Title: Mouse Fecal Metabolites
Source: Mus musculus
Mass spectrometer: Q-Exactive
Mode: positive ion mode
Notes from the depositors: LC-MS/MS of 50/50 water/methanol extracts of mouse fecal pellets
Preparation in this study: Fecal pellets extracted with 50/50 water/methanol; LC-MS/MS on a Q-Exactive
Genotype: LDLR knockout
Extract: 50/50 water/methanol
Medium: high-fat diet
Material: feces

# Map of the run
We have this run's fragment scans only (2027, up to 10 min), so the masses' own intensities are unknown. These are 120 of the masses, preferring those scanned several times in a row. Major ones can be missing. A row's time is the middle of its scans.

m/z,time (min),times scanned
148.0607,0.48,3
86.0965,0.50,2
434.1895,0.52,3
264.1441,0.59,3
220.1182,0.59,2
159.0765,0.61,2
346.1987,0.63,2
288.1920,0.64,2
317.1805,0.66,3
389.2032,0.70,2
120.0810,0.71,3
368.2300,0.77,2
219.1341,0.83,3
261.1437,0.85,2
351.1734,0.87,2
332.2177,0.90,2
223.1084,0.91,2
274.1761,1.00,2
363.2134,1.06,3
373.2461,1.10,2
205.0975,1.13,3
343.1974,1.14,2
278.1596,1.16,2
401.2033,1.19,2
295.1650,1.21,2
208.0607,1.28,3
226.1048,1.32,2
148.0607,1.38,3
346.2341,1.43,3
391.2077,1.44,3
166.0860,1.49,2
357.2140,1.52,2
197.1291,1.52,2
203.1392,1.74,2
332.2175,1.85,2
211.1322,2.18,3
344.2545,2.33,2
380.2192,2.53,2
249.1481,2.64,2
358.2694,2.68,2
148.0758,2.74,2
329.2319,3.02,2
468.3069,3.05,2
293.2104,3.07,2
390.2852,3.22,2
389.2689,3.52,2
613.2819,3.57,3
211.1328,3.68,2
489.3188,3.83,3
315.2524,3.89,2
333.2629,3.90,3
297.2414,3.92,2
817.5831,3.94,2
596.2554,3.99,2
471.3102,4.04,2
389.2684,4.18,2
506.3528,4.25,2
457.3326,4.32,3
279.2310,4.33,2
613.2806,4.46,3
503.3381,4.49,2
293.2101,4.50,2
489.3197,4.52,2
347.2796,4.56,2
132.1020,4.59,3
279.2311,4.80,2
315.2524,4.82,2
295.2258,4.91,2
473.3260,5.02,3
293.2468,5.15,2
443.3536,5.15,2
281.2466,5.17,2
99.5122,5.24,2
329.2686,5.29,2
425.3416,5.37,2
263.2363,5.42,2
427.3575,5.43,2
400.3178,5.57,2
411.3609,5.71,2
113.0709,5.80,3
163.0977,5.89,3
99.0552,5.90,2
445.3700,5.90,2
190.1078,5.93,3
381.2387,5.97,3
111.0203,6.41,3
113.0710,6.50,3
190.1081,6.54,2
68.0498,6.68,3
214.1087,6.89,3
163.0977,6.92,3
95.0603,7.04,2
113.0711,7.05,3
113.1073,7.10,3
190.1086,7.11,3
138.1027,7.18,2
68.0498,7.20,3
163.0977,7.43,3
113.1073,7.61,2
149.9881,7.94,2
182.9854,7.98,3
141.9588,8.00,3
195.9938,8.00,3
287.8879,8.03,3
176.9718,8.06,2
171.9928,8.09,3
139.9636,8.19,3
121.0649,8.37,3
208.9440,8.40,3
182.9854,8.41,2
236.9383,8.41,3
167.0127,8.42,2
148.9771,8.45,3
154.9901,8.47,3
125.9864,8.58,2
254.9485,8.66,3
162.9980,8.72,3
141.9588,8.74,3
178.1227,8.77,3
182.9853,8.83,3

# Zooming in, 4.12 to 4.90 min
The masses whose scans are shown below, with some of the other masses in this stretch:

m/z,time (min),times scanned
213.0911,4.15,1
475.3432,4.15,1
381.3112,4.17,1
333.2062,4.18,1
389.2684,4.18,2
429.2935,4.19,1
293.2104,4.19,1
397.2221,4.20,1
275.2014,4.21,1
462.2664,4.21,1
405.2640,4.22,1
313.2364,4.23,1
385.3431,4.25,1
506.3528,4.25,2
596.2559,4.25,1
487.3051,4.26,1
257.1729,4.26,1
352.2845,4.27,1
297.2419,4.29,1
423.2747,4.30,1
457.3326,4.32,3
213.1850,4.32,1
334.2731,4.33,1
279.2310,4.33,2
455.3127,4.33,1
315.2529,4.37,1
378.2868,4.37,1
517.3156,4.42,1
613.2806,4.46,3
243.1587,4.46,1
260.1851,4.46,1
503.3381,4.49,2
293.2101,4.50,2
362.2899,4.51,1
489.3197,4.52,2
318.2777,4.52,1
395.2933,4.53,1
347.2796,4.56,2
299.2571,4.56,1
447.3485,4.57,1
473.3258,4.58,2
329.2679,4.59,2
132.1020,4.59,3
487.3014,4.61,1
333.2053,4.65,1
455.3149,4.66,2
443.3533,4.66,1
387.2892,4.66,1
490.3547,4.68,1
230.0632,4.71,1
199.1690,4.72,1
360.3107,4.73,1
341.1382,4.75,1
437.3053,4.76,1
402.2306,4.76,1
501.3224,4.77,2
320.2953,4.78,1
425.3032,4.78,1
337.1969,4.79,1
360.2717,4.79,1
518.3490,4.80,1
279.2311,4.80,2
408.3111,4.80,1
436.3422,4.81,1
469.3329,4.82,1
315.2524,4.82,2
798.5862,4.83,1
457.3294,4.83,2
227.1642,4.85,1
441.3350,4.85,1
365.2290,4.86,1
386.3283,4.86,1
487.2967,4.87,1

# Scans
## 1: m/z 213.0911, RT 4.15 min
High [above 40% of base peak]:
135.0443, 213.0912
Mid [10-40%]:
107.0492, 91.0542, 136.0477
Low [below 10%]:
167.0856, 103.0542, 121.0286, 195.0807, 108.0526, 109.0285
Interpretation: The ion is C14H13O2+.
Peak formulas, by exact mass: 91.0542 = C7H7+; 103.0542 = C8H7+; 107.0492 = C7H7O+; 121.0286 = C7H5O2+; 135.0443 = C8H7O2+; 167.0856 = C13H11+; 195.0807 = C14H11O+; 213.0912 = C14H13O2+ precursor

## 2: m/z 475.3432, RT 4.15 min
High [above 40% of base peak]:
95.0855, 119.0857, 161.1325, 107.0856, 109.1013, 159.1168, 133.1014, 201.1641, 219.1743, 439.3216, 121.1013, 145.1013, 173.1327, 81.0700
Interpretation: The ion is C29H47O5+.
Peak formulas, by exact mass: 81.0700 = C6H9+; 95.0855 = C7H11+; 107.0856 = C8H11+; 109.1013 = C8H13+; 119.0857 = C9H11+; 133.1014 = C10H13+; 145.1013 = C11H13+; 159.1168 = C12H15+; 161.1325 = C12H17+; 173.1327 = C13H17+; 201.1641 = C15H21+; 219.1743 = C15H23O+; 439.3216 = C29H43O3+

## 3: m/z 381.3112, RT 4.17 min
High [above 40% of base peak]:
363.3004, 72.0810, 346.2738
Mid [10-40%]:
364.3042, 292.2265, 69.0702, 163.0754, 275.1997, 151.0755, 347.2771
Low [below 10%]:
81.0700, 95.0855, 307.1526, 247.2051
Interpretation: Ion C22H41N2O3+, likely [M+H]+ of C22H40N2O3; structure open.
Peak formulas, by exact mass: 69.0702 = C5H9+; 72.0810 = C4H10N+; 81.0700 = C6H9+; 95.0855 = C7H11+; 151.0755 = C9H11O2+; 163.0754 = C10H11O2+; 247.2051 = C17H27O+; 292.2265 = C18H30NO2+; 346.2738 = C22H36NO2+; 363.3004 = C22H39N2O2+

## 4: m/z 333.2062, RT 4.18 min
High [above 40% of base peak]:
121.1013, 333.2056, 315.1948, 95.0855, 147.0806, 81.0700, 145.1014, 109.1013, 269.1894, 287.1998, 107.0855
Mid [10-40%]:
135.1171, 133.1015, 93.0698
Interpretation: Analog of 7-ethenyl-1,4a,7-trimethyl-6-oxo-2,3,4,8,8a,9,10,10a-octahydrophenanthrene-1-carboxylic acid (C=CC1(C)CC2CCC3C(C)(C(=O)O)CCCC3(C)C2=CC1=O); mass difference +15.9949, +O. So [M+H]+ of C20H28O4. The scaffold is a hypothesis.
Peak formulas, by exact mass: 81.0700 = C6H9+; 93.0698 = C7H9+; 95.0855 = C7H11+; 107.0855 = C8H11+; 109.1013 = C8H13+; 133.1015 = C10H13+; 135.1171 = C10H15+; 145.1014 = C11H13+; 147.0806 = C10H11O+; 269.1894 = C19H25O+; 287.1998 = C19H27O2+; 333.2056 = C20H29O4+ precursor

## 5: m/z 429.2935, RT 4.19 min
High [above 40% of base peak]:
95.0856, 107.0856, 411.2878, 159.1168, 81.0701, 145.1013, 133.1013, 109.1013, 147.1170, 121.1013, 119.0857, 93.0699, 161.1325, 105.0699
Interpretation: Precursor ion composition C28H39F2O+; no structure assigned.
Peak formulas, by exact mass: 81.0701 = C6H9+; 95.0856 = C7H11+; 109.1013 = C8H13+; 411.2878 = C28H37F2+

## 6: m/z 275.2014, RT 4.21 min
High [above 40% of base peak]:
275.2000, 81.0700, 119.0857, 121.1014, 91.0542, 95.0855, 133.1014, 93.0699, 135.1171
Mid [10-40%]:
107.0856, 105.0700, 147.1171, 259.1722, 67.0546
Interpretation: The ion is C18H27O2+. Likely class: Fatty Acyls.
Peak formulas, by exact mass: 67.0546 = C5H7+; 81.0700 = C6H9+; 91.0542 = C7H7+; 93.0699 = C7H9+; 95.0855 = C7H11+; 105.0700 = C8H9+; 107.0856 = C8H11+; 119.0857 = C9H11+; 133.1014 = C10H13+; 135.1171 = C10H15+; 147.1171 = C11H15+; 275.2000 = C18H27O2+ precursor

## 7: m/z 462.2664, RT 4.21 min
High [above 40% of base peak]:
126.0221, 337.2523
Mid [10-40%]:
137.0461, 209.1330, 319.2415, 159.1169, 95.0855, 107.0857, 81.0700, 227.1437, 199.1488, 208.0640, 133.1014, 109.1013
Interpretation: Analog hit: (((7a,12b)-7,12-dihydroxy-24-oxocholan-24-yl)amino)ethanesulfonic acid | CC(CCC(=O)NCCS(=O)(=O)O)C1CCC2C3C(O)CC4CCCCC4(C)C3CC(O)C12C | [M+H-2H2O]+ | delta -2.0157 | -H2. That gives C26H40NO4S+. Treat the relationship as a lead only.
Peak formulas, by exact mass: 81.0700 = C6H9+; 95.0855 = C7H11+; 107.0857 = C8H11+; 109.1013 = C8H13+; 126.0221 = C2H8NO3S+; 133.1014 = C10H13+; 159.1169 = C12H15+; 199.1488 = C15H19+; 208.0640 = C7H14NO4S+; 209.1330 = C16H17+; 227.1437 = C16H19O+; 319.2415 = C24H31+; 337.2523 = C24H33O+

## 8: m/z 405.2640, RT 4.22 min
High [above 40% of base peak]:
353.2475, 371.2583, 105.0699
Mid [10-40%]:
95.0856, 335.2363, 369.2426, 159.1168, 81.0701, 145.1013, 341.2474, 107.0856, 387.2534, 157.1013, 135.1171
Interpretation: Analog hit: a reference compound | COC(=O)CCC(C)C1CCC2C3C(=O)C(O)C4CC(O)CCC4(C)C3CCC12C | [M+H]+ | delta -16.0313 | -CH4. Likely C24H36O5, observed as [M+H]+. The scaffold is a hypothesis.
Peak formulas, by exact mass: 81.0701 = C6H9+; 95.0856 = C7H11+; 105.0699 = C8H9+; 107.0856 = C8H11+; 135.1171 = C10H15+; 145.1013 = C11H13+; 157.1013 = C12H13+; 159.1168 = C12H15+; 341.2474 = C23H33O2+; 369.2426 = C24H33O3+; 387.2534 = C24H35O4+

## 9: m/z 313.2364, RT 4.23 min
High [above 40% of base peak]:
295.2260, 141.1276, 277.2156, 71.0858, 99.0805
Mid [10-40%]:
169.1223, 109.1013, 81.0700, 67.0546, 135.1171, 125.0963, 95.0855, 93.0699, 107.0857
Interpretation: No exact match. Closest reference: FA 18:2;O ([M+H]+ 297.2424), shifted by +15.9949 (+O). Formula C18H32O4, [M+H]+. Treat the relationship as a lead only.
Peak formulas, by exact mass: 67.0546 = C5H7+; 71.0858 = C5H11+; 81.0700 = C6H9+; 93.0699 = C7H9+; 95.0855 = C7H11+; 99.0805 = C6H11O+; 107.0857 = C8H11+; 109.1013 = C8H13+; 125.0963 = C8H13O+; 135.1171 = C10H15+; 169.1223 = C10H17O2+; 277.2156 = C18H29O2+; 295.2260 = C18H31O3+

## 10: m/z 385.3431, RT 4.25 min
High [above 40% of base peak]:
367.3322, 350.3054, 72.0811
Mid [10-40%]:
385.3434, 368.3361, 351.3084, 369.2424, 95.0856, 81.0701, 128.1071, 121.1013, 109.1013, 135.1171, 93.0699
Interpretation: Ion C22H45N2O3+, likely [M+H]+ of C22H44N2O3; structure open.
Peak formulas, by exact mass: 72.0811 = C4H10N+; 81.0701 = C6H9+; 93.0699 = C7H9+; 95.0856 = C7H11+; 109.1013 = C8H13+; 128.1071 = C7H14NO+; 135.1171 = C10H15+; 350.3054 = C22H40NO2+; 367.3322 = C22H43N2O2+; 385.3434 = C22H45N2O3+ precursor

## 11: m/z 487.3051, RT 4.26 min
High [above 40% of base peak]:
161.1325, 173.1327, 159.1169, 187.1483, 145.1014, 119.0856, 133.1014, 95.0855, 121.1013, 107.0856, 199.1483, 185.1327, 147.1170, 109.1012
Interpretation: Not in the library, but it fragments like ilexgeninA (CC1CCC2(C(=O)O)CCC3(C)C(=CCC4C5(C)CCC(O)C(C)(C(=O)O)C5CCC43C)C2C1(C)O) offset by -16.0313 = -CH4. Ion C29H43O6+, neutral C29H42O6. Treat the relationship as a lead only.
Peak formulas, by exact mass: 95.0855 = C7H11+; 107.0856 = C8H11+; 109.1012 = C8H13+; 119.0856 = C9H11+; 133.1014 = C10H13+; 145.1014 = C11H13+; 147.1170 = C11H15+; 159.1169 = C12H15+; 161.1325 = C12H17+; 173.1327 = C13H17+; 185.1327 = C14H17+; 187.1483 = C14H19+; 199.1483 = C15H19+

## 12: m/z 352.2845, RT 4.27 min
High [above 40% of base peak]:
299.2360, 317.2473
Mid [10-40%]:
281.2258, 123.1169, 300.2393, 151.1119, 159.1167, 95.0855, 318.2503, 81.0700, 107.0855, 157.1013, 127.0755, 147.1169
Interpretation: Ion C21H38NO3+, likely [M+NH4]+ of C21H34O3; structure open.
Peak formulas, by exact mass: 81.0700 = C6H9+; 95.0855 = C7H11+; 107.0855 = C8H11+; 123.1169 = C9H15+; 127.0755 = C7H11O2+; 147.1169 = C11H15+; 151.1119 = C10H15O+; 157.1013 = C12H13+; 159.1167 = C12H15+; 281.2258 = C21H29+; 299.2360 = C21H31O+; 317.2473 = C21H33O2+
Possible structures for C21H34O3 [M+NH4]+ (probability): 5alpha-pregnan-3alpha,11beta-diol-20-one, CC(=O)C1CCC2C3CCC4CC(O)CCC4(C)C3C(O)CC12C 14%; CC(=O)C1CCC2C3CC(O)C4CC(O)CCC4(C)C3CCC12C 10%; 3alpha,12alpha-Dihydroxy-5beta-pregnan-20-one, CC(=O)C1CCC2C3CCC4CC(O)CCC4(C)C3CC(O)C12C 4%; CC(=O)C1(O)CCC2C3CCC4CC(O)CCC4(C)C3CCC21C 4%; other 68%

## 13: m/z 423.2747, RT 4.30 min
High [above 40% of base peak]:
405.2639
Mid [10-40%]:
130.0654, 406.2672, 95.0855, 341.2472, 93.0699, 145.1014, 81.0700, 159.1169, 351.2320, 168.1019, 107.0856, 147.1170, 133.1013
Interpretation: Ion C24H39O6+, likely [M+H]+ of C24H38O6; structure open.
Peak formulas, by exact mass: 81.0700 = C6H9+; 93.0699 = C7H9+; 95.0855 = C7H11+; 107.0856 = C8H11+; 133.1013 = C10H13+; 145.1014 = C11H13+; 147.1170 = C11H15+; 159.1169 = C12H15+; 341.2472 = C23H33O2+; 351.2320 = C24H31O2+; 405.2639 = C24H37O5+

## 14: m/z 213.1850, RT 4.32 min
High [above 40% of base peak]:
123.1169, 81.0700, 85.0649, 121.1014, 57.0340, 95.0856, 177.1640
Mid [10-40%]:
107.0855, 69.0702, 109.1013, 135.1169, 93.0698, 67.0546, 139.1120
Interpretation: Ion C13H25O2+, likely [M+H]+ of C13H24O2; structure open.
Peak formulas, by exact mass: 57.0340 = C3H5O+; 67.0546 = C5H7+; 69.0702 = C5H9+; 81.0700 = C6H9+; 85.0649 = C5H9O+; 93.0698 = C7H9+; 95.0856 = C7H11+; 107.0855 = C8H11+; 109.1013 = C8H13+; 123.1169 = C9H15+; 135.1169 = C10H15+; 139.1120 = C9H15O+; 177.1640 = C13H21+

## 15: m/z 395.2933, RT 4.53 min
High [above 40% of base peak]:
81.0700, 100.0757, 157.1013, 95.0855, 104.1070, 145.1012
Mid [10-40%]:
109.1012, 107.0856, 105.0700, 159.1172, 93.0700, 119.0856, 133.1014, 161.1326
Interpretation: Small ions: 161.1326 C12H17+, 159.1172 C12H15+, 157.1013 C12H13+, 145.1012 C11H13+, 133.1014 C10H13+, 119.0856 C9H11+, 107.0856 C8H11+, 105.0700 C8H9+, 104.1070 C5H14NO+, 93.0700 C7H9+, 81.0700 C6H9+.

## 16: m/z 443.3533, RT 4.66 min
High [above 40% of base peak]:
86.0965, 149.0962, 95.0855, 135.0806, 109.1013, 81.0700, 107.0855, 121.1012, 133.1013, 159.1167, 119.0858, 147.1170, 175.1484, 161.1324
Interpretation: Small ions: 147.1170 C11H15+, 133.1013 C10H13+, 119.0858 C9H11+, 109.1013 C8H13+, 107.0855 C8H11+, 86.0965 C5H12N+, 81.0700 C6H9+.

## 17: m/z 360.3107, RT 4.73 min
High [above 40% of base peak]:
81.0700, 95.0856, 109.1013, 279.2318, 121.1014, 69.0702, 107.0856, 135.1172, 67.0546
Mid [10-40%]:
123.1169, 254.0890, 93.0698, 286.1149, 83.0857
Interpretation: Ion C20H42NO4+, likely [M+NH4]+ of C20H38O4; structure open.
Peak formulas, by exact mass: 67.0546 = C5H7+; 69.0702 = C5H9+; 81.0700 = C6H9+; 83.0857 = C6H11+; 93.0698 = C7H9+; 95.0856 = C7H11+; 107.0856 = C8H11+; 109.1013 = C8H13+; 123.1169 = C9H15+; 135.1172 = C10H15+; 279.2318 = C18H31O2+

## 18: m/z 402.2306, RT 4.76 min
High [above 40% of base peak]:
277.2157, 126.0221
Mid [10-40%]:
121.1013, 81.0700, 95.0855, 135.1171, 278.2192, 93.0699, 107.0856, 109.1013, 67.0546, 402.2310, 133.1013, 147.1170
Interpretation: A weak lead: FA 18:3;O amide of taurine, C20H35NO5S, [M+H]+.
Peak formulas, by exact mass: 67.0546 = C5H7+; 81.0700 = C6H9+; 93.0699 = C7H9+; 95.0855 = C7H11+; 107.0856 = C8H11+; 109.1013 = C8H13+; 126.0221 = C2H8NO3S+; 133.1013 = C10H13+; 135.1171 = C10H15+; 147.1170 = C11H15+; 277.2157 = C18H29O2+; 402.2310 = C20H36NO5S+ precursor

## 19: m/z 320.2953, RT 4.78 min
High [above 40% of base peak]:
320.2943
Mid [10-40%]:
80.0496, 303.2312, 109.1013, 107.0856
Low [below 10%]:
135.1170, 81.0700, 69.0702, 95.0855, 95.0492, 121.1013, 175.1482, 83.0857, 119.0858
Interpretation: Small ions: 135.1170 C10H15+, 119.0858 C9H11+, 109.1013 C8H13+, 107.0856 C8H11+, 83.0857 C6H11+, 81.0700 C6H9+, 80.0496 C5H6N+, 69.0702 C5H9+.

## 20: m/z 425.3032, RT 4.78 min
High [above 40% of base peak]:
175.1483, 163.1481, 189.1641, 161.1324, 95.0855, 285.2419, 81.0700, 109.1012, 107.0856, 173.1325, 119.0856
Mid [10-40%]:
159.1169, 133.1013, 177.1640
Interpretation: Small ions: 133.1013 C10H13+, 119.0856 C9H11+, 109.1012 C8H13+, 107.0856 C8H11+, 81.0700 C6H9+.

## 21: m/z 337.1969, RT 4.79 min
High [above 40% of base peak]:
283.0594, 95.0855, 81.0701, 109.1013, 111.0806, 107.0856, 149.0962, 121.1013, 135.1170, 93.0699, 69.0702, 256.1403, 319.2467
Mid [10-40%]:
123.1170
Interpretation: Small ions: 135.1170 C10H15+, 123.1170 C9H15+, 109.1013 C8H13+, 107.0856 C8H11+, 93.0699 C7H9+, 81.0701 C6H9+, 69.0702 C5H9+.

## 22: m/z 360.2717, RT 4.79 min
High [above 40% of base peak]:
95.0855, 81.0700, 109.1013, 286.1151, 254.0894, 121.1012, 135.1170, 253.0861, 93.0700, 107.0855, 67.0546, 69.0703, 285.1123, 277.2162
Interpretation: Ion formula probably C19H38NO5+.
Peak formulas, by exact mass: 67.0546 = C5H7+; 69.0703 = C5H9+; 81.0700 = C6H9+; 93.0700 = C7H9+; 95.0855 = C7H11+; 107.0855 = C8H11+; 109.1013 = C8H13+; 135.1170 = C10H15+; 277.2162 = C18H29O2+

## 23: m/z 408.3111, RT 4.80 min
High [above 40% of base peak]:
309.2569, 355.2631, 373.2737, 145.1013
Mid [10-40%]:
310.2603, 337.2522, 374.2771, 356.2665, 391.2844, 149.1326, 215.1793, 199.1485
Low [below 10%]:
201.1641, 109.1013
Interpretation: [M+NH4]+ of C24H38O4. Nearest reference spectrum 12-Ketolithocholic acid, CC(CCC(=O)O)C1CCC2C3CCC4CC(O)CCC4(C)C3CC(=O)C12C; the fit is partial, so an isomer is as likely.
Peak formulas, by exact mass: 109.1013 = C8H13+; 145.1013 = C11H13+; 149.1326 = C11H17+; 199.1485 = C15H19+; 201.1641 = C15H21+; 215.1793 = C16H23+; 309.2569 = C23H33+; 337.2522 = C24H33O+; 355.2631 = C24H35O2+; 373.2737 = C24H37O3+; 391.2844 = C24H39O4+

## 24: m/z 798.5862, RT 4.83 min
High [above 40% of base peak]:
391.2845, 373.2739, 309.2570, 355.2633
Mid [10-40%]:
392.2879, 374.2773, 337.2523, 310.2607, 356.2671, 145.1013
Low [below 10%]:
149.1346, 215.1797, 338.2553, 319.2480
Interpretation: Elutes with scan 23, and together they fit one molecule, C24H38O4, as [M+NH4]+ there and [2M+NH4]+ here. So this ion is probably C48H80NO8+.
Peak formulas, by exact mass: 145.1013 = C11H13+; 215.1797 = C16H23+; 309.2570 = C23H33+; 337.2523 = C24H33O+; 355.2633 = C24H35O2+; 373.2739 = C24H37O3+; 391.2845 = C24H39O4+

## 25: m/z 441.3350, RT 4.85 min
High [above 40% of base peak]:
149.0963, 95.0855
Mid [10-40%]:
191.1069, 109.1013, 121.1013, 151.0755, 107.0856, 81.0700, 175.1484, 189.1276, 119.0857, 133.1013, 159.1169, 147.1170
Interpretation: Formula candidates: C24H45N2O5+, score 0.14. Small ions: 147.1170 C11H15+, 133.1013 C10H13+, 119.0857 C9H11+, 109.1013 C8H13+, 107.0856 C8H11+, 95.0855 C7H11+, 81.0700 C6H9+.

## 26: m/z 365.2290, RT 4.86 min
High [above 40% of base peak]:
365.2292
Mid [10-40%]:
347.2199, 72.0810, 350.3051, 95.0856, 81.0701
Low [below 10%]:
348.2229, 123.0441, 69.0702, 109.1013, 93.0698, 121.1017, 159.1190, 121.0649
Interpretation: Losses from the precursor: H2O to 347.2199. Small ions: 109.1013 C8H13+, 95.0856 C7H11+, 81.0701 C6H9+, 72.0810 C4H10N+, 69.0702 C5H9+.

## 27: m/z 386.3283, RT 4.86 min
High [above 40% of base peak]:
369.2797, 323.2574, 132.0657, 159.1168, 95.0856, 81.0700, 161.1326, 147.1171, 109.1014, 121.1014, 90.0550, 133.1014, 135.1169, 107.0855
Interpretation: Small ions: 161.1326 C12H17+, 147.1171 C11H15+, 135.1169 C10H15+, 133.1014 C10H13+, 132.0657 C5H10NO3+, 109.1014 C8H13+, 95.0856 C7H11+, 90.0550 C3H8NO2+, 81.0700 C6H9+.

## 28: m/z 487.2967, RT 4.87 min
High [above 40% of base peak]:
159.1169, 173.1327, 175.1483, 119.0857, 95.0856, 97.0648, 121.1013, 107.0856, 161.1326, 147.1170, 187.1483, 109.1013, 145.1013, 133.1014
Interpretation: Small ions: 161.1326 C12H17+, 147.1170 C11H15+, 145.1013 C11H13+, 133.1014 C10H13+, 119.0857 C9H11+, 109.1013 C8H13+, 107.0856 C8H11+, 95.0856 C7H11+.

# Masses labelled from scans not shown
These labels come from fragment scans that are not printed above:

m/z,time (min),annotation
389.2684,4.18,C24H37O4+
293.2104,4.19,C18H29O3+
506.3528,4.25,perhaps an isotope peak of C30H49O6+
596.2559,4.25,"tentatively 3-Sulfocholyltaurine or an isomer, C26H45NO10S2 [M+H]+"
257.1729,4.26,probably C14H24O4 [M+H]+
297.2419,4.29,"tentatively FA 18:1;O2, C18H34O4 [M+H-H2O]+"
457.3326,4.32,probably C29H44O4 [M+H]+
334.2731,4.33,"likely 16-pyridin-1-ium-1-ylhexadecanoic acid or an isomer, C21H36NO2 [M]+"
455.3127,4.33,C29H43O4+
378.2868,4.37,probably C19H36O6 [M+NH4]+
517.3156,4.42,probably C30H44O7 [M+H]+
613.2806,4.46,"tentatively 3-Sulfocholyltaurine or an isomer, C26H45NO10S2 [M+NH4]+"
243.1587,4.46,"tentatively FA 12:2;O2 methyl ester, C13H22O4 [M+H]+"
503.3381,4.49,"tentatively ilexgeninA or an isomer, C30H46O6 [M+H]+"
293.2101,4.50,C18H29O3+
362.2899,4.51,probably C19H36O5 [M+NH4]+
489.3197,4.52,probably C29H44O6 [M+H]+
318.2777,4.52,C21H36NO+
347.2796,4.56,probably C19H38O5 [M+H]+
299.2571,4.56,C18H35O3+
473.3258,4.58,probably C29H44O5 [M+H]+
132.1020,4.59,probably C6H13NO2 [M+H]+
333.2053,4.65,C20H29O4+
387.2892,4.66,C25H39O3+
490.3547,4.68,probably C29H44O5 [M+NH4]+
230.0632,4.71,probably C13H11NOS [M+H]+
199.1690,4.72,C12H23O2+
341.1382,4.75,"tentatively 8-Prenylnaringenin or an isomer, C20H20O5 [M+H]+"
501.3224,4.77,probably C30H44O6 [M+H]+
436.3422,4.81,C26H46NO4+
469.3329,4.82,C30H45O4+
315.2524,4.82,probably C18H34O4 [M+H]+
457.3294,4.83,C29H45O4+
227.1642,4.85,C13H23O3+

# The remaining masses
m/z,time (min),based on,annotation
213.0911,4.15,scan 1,C14H13O2+
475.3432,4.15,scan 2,C29H47O5+
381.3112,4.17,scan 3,probably C22H40N2O3 [M+H]+
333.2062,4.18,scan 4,probably C20H28O4 [M+H]+
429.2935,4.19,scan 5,C28H39F2O+
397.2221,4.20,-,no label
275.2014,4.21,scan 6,C18H27O2+
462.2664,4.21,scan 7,C26H40NO4S+
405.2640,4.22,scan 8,probably C24H36O5 [M+H]+
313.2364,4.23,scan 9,probably C18H32O4 [M+H]+
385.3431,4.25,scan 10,probably C22H44N2O3 [M+H]+
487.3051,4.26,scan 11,C29H43O6+
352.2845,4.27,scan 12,probably C21H34O3 [M+NH4]+
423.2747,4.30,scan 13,probably C24H38O6 [M+H]+
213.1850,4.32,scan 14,probably C13H24O2 [M+H]+
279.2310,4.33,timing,probably [M+H-2H2O]+ of the molecule that gives 297.2419 (tentatively FA 18:1;O2)
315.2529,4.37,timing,probably [M+H]+ of the molecule that gives 297.2419 (tentatively FA 18:1;O2)
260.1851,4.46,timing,probably [M+NH4]+ of the molecule that gives 243.1587 (tentatively FA 12:2;O2 methyl ester)
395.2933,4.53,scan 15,no label
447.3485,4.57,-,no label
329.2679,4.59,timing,probably [M+H-H2O]+ of the molecule that gives 347.2796 (C19H38O5)
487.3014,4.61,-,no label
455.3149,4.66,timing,probably [M+H-H2O]+ of the molecule that gives 473.3258 (C29H44O5)
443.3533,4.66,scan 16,no label
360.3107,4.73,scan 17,probably C20H38O4 [M+NH4]+
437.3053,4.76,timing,probably [M+H-2H2O]+ of the molecule that gives 490.3547 (C29H44O5)
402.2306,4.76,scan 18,"tentatively FA 18:3;O amide of taurine, C20H35NO5S [M+H]+"
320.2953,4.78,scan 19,no label
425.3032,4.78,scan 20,no label
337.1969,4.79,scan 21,no label
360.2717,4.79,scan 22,tentatively C19H38NO5+
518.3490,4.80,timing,probably [M+NH4]+ of the molecule that gives 501.3224 (C30H44O6)
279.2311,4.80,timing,probably [M+H-2H2O]+ of the molecule that gives 315.2524 (C18H34O4)
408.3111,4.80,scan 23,"tentatively 12-Ketolithocholic acid or an isomer, C24H38O4 [M+NH4]+"
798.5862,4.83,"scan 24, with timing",probably [2M+NH4]+ of the molecule that gives 408.3111 (tentatively 12-Ketolithocholic acid or an isomer)
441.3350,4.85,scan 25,no label
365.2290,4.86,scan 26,no label
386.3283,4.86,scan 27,no label
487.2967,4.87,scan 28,no label

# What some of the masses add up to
- At 4.29 min, 3 masses probably come from one molecule, tentatively FA 18:1;O2 (C18H34O4): 297.2419 [M+H-H2O]+, 315.2529 [M+H]+ and 279.2310 [M+H-2H2O]+.
- At 4.46 min, 2 masses probably come from one molecule, tentatively FA 12:2;O2 methyl ester (C13H22O4): 243.1587 [M+H]+ and 260.1851 [M+NH4]+.
- At 4.56 min, 2 masses probably come from one molecule, C19H38O5: 347.2796 [M+H]+ and 329.2679 [M+H-H2O]+.
- At 4.58 min, 2 masses probably come from one molecule, C29H44O5: 473.3258 [M+H]+ and 455.3149 [M+H-H2O]+.
- At 4.68 min, 2 masses probably come from one molecule, C29H44O5: 490.3547 [M+NH4]+ and 437.3053 [M+H-2H2O]+.
- At 4.77 min, 2 masses probably come from one molecule, C30H44O6: 501.3224 [M+H]+ and 518.3490 [M+NH4]+.
- At 4.80 min, 2 masses probably come from one molecule, tentatively 12-Ketolithocholic acid or an isomer (C24H38O4): 408.3111 [M+NH4]+ and 798.5862 [2M+NH4]+.
- At 4.82 min, 2 masses probably come from one molecule, C18H34O4: 315.2524 [M+H]+ and 279.2311 [M+H-2H2O]+.